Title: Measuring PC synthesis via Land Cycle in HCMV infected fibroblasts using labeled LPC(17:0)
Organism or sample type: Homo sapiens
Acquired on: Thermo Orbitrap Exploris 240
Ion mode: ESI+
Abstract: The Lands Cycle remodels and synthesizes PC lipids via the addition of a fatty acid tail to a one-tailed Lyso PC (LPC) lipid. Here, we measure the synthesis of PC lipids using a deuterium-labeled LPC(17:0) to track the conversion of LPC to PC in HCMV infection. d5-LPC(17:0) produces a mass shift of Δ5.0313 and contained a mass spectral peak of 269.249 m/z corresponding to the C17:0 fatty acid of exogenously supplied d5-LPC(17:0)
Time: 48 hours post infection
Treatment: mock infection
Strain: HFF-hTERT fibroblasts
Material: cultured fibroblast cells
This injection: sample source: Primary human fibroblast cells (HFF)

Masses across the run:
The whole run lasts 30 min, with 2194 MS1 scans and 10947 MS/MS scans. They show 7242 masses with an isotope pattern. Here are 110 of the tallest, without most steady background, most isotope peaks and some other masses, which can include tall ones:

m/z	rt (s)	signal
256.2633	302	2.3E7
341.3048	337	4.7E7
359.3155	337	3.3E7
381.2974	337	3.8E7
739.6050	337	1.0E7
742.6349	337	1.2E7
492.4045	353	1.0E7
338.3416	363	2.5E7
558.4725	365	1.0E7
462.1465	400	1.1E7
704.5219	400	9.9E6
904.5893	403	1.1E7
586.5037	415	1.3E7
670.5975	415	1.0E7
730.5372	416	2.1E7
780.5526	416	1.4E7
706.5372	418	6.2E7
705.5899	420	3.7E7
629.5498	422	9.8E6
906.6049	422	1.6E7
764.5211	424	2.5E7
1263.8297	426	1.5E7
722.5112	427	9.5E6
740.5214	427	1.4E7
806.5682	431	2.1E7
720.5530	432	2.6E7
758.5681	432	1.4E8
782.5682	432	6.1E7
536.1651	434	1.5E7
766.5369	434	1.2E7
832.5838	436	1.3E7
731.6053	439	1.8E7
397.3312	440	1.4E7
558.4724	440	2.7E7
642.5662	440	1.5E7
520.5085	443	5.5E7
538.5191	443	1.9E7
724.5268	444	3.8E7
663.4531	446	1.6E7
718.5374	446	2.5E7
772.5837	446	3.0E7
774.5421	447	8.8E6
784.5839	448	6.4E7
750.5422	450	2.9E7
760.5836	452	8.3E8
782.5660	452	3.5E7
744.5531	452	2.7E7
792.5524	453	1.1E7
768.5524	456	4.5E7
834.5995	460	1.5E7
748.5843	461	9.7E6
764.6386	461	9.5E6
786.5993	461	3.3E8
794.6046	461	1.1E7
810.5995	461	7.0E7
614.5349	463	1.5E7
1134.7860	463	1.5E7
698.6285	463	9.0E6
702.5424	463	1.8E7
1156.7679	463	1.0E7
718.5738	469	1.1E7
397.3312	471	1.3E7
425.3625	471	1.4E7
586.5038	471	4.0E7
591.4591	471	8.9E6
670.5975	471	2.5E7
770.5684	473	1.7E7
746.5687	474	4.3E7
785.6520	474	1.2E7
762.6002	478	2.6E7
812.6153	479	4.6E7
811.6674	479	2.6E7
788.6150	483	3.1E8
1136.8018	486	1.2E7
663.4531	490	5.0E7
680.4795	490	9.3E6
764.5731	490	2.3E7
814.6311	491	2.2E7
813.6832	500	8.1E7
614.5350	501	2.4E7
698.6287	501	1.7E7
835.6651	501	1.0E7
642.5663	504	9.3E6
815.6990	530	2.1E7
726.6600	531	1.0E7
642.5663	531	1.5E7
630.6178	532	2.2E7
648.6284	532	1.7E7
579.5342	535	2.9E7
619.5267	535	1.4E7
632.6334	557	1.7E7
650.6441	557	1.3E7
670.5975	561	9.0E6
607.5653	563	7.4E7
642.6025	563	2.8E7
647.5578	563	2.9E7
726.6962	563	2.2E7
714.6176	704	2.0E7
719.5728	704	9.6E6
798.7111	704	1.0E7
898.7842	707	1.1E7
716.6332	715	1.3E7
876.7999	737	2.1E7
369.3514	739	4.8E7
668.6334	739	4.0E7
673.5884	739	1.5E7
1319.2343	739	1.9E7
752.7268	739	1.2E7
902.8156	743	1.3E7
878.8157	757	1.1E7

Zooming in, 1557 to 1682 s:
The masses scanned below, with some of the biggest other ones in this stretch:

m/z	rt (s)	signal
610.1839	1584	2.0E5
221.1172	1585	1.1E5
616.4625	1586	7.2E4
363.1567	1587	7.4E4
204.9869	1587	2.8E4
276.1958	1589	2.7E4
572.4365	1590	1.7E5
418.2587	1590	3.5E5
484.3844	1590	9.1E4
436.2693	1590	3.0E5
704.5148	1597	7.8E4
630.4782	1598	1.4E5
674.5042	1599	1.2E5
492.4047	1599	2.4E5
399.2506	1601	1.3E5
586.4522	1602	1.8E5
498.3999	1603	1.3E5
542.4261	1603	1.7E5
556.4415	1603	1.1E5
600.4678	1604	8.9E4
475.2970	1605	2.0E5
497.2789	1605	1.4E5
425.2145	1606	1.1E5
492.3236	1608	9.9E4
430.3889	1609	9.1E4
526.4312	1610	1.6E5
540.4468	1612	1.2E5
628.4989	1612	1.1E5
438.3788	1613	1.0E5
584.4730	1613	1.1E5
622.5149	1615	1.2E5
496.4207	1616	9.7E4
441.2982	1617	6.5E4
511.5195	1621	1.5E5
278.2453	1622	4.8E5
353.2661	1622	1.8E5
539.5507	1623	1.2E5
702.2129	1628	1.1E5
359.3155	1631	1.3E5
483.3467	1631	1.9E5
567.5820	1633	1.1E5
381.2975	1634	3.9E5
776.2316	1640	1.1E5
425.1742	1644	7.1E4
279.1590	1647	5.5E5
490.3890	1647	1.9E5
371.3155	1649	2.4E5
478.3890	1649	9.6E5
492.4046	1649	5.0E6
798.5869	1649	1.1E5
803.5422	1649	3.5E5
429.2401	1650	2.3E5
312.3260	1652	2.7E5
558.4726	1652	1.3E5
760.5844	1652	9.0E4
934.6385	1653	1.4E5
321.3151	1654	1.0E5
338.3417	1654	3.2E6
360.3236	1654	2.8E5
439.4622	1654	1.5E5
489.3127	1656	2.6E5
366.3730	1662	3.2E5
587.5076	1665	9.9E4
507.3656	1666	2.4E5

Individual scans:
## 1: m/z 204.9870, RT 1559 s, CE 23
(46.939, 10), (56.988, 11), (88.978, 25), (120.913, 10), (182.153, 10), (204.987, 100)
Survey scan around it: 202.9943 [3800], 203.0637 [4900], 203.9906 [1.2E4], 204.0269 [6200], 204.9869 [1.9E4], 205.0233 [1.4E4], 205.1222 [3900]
Likely inorganic or metal-containing ion. Estimated probability 0.65.

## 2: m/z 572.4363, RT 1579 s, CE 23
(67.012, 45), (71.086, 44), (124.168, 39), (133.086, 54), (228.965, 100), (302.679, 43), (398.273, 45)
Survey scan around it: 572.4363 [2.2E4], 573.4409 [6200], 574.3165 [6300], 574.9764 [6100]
Tentative composition C28H62NO10+. Some main peaks are unassigned, so the spectrum may be mixed.

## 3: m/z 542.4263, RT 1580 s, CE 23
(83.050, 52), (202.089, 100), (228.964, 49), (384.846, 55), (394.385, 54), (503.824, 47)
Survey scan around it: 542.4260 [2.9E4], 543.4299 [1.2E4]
Composition C27H60NO9+; not identified further. A better scan would help confirm this. Some main peaks are unassigned, so the spectrum may be mixed.

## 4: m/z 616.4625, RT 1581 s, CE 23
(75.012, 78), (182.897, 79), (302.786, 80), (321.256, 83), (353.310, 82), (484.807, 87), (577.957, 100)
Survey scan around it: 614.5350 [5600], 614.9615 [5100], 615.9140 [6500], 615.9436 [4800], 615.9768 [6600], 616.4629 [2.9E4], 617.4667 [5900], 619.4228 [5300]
Tentative composition C30H66NO11+. A better scan would help confirm this. Some main peaks are unassigned, so the spectrum may be mixed.

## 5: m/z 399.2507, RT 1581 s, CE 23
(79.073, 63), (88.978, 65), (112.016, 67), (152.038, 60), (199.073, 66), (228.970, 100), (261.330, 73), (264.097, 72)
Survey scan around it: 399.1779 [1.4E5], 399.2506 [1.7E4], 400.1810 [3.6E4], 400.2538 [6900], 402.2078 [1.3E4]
Tentative composition C18H40O7P+. The spectrum may be mixed.

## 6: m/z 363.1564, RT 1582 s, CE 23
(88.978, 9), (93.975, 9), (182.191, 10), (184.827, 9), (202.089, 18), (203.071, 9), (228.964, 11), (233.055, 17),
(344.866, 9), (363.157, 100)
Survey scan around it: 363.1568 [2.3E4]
Tentative composition C21H24NaO4+. This ion alone may not settle the call.

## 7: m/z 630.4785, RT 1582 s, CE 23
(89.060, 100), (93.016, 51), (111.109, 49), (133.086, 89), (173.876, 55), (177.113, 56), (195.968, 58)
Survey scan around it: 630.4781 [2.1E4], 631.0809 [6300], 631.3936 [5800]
Ion C31H68NO11+, likely [M+NH4]+ of C31H64O11; structure open. Estimated probability 0.74.
Candidates for C31H64O11 [M+NH4]+, with the chance of each:
CCCCCCCCCCCOCCOCCOCCOCCOCCOCCOCCOCCOCCOCCO, p=0.16
CCCCCC(CCCCC)OCCOCCOCCOCCOCCOCCOCCOCCOCCOCCO, p=0.04
CCCCCCCOCCOCCOCCOCCOCCOCCOCCOCCOCCOCCOCCCC, p=0.03
CCCCCCOCCOCCOCCOCCOCCOCCOCCOCCOCCOCCOCCCCC, p=0.03
other, p=0.74
Peak formulas, by exact mass:
177.113: C8H17O4+
133.086: C6H13O3+
89.060: C4H9O2+

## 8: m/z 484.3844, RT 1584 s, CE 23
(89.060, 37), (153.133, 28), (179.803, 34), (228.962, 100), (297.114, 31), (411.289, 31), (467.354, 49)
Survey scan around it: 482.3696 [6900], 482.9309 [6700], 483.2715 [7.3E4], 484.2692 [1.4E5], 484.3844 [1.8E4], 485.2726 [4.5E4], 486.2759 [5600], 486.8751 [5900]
Composition C24H54NO8+; not identified further. A better scan would help confirm this. The spectrum may be mixed.

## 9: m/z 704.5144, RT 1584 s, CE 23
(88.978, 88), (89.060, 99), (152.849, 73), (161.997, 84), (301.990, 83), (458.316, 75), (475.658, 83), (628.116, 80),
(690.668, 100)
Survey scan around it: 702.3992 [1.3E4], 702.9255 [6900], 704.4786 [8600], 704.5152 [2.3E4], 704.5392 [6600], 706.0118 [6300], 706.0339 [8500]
Tentative composition C34H74NO13+. A better scan would help confirm this. Some main peaks are unassigned, so the spectrum may be mixed.

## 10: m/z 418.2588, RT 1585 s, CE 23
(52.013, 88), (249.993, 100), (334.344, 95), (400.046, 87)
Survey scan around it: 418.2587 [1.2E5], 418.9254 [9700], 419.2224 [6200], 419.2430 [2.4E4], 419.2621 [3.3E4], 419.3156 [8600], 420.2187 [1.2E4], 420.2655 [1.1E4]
Tentative composition C24H36NO5+. This ion alone may not settle the call. Some main peaks are unassigned, so the spectrum may be mixed.

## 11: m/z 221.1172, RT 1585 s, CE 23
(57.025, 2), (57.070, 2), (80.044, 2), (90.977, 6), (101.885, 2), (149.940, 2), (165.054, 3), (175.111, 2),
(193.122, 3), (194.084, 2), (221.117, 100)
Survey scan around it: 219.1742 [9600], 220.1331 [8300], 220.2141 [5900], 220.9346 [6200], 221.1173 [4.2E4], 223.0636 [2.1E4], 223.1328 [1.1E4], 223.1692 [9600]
Tentative composition C13H17O3+.

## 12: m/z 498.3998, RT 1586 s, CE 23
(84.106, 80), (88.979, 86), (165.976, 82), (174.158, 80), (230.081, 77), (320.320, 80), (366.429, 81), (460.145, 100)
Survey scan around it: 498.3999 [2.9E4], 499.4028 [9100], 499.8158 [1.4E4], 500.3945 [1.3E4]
Composition C25H56NO8+; not identified further. A better scan would help confirm this.

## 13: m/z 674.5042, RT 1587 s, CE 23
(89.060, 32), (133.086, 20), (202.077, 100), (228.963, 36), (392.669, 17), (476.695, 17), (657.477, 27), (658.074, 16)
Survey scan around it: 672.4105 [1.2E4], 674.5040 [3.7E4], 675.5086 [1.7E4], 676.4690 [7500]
Ion C33H72NO12+, likely [M+NH4]+ of C33H68O12; structure open. Estimated probability 0.90. Likely class: Organooxygen compounds. A better scan would help confirm this.
Candidates for C33H68O12 [M+NH4]+, with the chance of each:
CCCCCCCCCCCOCCOCCOCCOCCOCCOCCOCCOCCOCCOCCOCCO, p=0.46
other, p=0.54
Peak formulas, by exact mass:
657.477: C33H69O12+ loss of NH3
202.077: C16H10+•
133.086: C6H13O3+
89.060: C4H9O2+

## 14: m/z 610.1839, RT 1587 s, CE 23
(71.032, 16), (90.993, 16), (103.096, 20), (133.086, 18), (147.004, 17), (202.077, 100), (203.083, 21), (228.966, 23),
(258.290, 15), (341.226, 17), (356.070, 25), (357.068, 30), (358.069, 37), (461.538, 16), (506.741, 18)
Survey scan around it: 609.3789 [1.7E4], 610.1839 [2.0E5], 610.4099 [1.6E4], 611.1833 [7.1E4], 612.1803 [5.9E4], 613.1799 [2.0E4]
Likely siloxane background ion. A better scan would help confirm this. Estimated probability 0.93.

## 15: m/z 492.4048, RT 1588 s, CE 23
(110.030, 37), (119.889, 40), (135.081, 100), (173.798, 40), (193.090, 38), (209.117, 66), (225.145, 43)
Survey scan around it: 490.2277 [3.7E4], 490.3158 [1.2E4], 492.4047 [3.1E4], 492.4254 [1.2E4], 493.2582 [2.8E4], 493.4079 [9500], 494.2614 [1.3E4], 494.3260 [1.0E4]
Tentative composition C30H54NO4+.

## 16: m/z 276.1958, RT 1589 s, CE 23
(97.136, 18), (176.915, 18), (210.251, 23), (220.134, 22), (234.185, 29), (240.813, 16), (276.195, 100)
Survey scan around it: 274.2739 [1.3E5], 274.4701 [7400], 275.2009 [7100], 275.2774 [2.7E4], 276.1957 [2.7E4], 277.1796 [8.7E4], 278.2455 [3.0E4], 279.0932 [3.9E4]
Tentative composition C17H26NO2+.

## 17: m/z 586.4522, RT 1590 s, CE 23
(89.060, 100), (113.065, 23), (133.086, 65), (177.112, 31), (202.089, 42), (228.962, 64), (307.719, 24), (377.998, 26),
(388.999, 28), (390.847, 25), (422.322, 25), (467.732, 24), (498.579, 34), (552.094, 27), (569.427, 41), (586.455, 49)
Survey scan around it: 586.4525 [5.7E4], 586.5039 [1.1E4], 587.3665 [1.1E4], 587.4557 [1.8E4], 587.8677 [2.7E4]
Tentative composition C29H64NO10+. Some main peaks are unassigned, so the spectrum may be mixed.

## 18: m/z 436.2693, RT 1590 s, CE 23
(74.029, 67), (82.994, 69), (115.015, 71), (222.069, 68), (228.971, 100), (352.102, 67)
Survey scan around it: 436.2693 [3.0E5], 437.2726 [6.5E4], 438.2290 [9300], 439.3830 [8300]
Tentative composition C24H38NO6+. A better scan would help confirm this. Some main peaks are unassigned, so the spectrum may be mixed.

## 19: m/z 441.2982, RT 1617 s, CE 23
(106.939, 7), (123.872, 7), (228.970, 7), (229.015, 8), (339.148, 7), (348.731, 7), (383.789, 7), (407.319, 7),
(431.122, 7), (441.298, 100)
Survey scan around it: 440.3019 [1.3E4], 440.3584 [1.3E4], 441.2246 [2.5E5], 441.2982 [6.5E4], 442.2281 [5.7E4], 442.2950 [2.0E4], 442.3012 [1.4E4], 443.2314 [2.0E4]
Tentative composition C26H42NaO4+. This ion alone may not settle the call. The spectrum may be mixed.

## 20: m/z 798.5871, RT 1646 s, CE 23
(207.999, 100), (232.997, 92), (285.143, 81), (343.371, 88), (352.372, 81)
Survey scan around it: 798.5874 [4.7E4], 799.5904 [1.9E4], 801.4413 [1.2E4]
Tentative composition C48H80NO8+. This ion alone may not settle the call.

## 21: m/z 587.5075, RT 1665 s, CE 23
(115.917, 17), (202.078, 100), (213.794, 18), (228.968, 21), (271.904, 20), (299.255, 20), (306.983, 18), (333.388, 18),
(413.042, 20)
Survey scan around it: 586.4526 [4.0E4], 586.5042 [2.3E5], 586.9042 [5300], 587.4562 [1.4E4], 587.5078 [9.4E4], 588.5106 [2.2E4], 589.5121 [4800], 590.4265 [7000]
Tentative composition C34H68NO6+. What was isolated is the M+1 isotope of that ion.

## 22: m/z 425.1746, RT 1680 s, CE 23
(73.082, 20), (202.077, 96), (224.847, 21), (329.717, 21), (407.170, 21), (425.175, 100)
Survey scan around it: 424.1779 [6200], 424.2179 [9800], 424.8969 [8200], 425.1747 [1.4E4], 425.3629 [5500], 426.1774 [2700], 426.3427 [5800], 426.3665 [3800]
Formula candidates: C28H25O4+ 0.09.

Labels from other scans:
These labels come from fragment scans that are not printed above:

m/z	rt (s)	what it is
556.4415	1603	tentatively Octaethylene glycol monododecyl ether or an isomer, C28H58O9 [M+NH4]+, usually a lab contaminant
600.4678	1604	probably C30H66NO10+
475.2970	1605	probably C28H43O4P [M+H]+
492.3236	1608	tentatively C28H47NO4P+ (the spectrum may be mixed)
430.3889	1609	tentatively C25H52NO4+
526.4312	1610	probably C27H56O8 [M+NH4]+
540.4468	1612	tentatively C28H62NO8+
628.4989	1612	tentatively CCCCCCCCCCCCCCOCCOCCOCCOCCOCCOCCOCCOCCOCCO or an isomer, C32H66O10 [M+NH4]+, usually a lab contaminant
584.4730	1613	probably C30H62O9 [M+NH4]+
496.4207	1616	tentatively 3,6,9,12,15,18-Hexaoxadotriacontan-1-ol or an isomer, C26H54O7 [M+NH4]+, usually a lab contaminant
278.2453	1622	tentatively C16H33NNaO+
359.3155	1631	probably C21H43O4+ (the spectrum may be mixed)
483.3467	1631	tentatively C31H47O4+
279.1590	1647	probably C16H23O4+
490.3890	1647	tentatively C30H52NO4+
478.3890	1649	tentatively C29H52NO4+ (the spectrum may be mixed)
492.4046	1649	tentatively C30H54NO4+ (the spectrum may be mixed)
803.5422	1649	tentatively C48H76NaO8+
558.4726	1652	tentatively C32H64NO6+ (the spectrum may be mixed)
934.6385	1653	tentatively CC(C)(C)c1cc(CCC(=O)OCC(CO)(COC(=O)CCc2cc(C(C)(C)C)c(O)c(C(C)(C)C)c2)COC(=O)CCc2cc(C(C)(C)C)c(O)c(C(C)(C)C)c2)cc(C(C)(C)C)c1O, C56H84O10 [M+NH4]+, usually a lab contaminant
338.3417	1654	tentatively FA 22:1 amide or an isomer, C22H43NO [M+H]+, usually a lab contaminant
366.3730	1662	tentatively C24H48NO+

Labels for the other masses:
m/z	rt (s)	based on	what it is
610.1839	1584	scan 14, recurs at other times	probably a siloxane background ion (perhaps background, or a peak's tail)
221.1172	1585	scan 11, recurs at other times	tentatively C13H17O3+ (perhaps background, or a peak's tail)
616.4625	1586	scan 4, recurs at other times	tentatively C30H66NO11+ (the spectrum may be mixed) (perhaps background, or a peak's tail)
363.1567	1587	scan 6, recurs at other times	tentatively C21H24NaO4+ (perhaps background, or a peak's tail)
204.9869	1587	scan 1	probably an inorganic or metal-containing ion
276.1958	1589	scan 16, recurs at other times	tentatively C17H26NO2+ (perhaps background, or a peak's tail)
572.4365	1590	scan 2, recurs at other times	tentatively C28H62NO10+ (the spectrum may be mixed) (perhaps background, or a peak's tail)
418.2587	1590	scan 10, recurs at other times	tentatively C24H36NO5+ (the spectrum may be mixed) (perhaps background, or a peak's tail)
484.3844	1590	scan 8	probably C24H54NO8+ (the spectrum may be mixed)
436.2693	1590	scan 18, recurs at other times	tentatively C24H38NO6+ (the spectrum may be mixed) (perhaps background, or a peak's tail)
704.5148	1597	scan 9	tentatively C34H74NO13+ (the spectrum may be mixed)
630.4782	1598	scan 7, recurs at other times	probably C31H64O11 [M+NH4]+ (perhaps background, or a peak's tail)
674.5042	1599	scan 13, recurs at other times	probably C33H68O12 [M+NH4]+ (perhaps background, or a peak's tail)
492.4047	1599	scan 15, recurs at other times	tentatively C30H54NO4+ (perhaps background, or a peak's tail)
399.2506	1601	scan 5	tentatively C18H40O7P+ (the spectrum may be mixed)
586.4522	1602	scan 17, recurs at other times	tentatively C29H64NO10+ (the spectrum may be mixed) (perhaps background, or a peak's tail)
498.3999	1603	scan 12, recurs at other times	probably C25H56NO8+ (perhaps background, or a peak's tail)
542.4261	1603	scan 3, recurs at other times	probably C27H60NO9+ (the spectrum may be mixed) (perhaps background, or a peak's tail)
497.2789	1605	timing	probably [M+Na]+ of the molecule that gives 475.2970 (C28H43O4P)
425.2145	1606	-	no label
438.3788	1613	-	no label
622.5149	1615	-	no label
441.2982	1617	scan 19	tentatively C26H42NaO4+ (the spectrum may be mixed)
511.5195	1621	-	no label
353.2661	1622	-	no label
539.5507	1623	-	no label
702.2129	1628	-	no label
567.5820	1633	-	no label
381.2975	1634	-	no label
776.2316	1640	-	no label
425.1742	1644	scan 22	no label
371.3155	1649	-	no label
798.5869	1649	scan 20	tentatively C48H80NO8+
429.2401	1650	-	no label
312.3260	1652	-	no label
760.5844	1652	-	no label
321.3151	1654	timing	probably [M+H-NH3]+ of the molecule that gives 338.3417 (tentatively FA 22:1 amide or an isomer), usually a lab contaminant
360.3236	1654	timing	probably [M+Na]+ of the molecule that gives 338.3417 (tentatively FA 22:1 amide or an isomer), usually a lab contaminant
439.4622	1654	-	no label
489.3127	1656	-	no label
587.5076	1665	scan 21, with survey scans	probably an isotope peak of 586.5041
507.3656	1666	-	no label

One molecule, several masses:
- At 1605 s, 2 masses probably come from one molecule, C28H43O4P: 475.2970 [M+H]+ and 497.2789 [M+Na]+.
- At 1654 s, 3 masses probably come from one molecule, tentatively FA 22:1 amide or an isomer (C22H43NO), usually a lab contaminant: 338.3417 [M+H]+, 360.3236 [M+Na]+ and 321.3151 [M+H-NH3]+.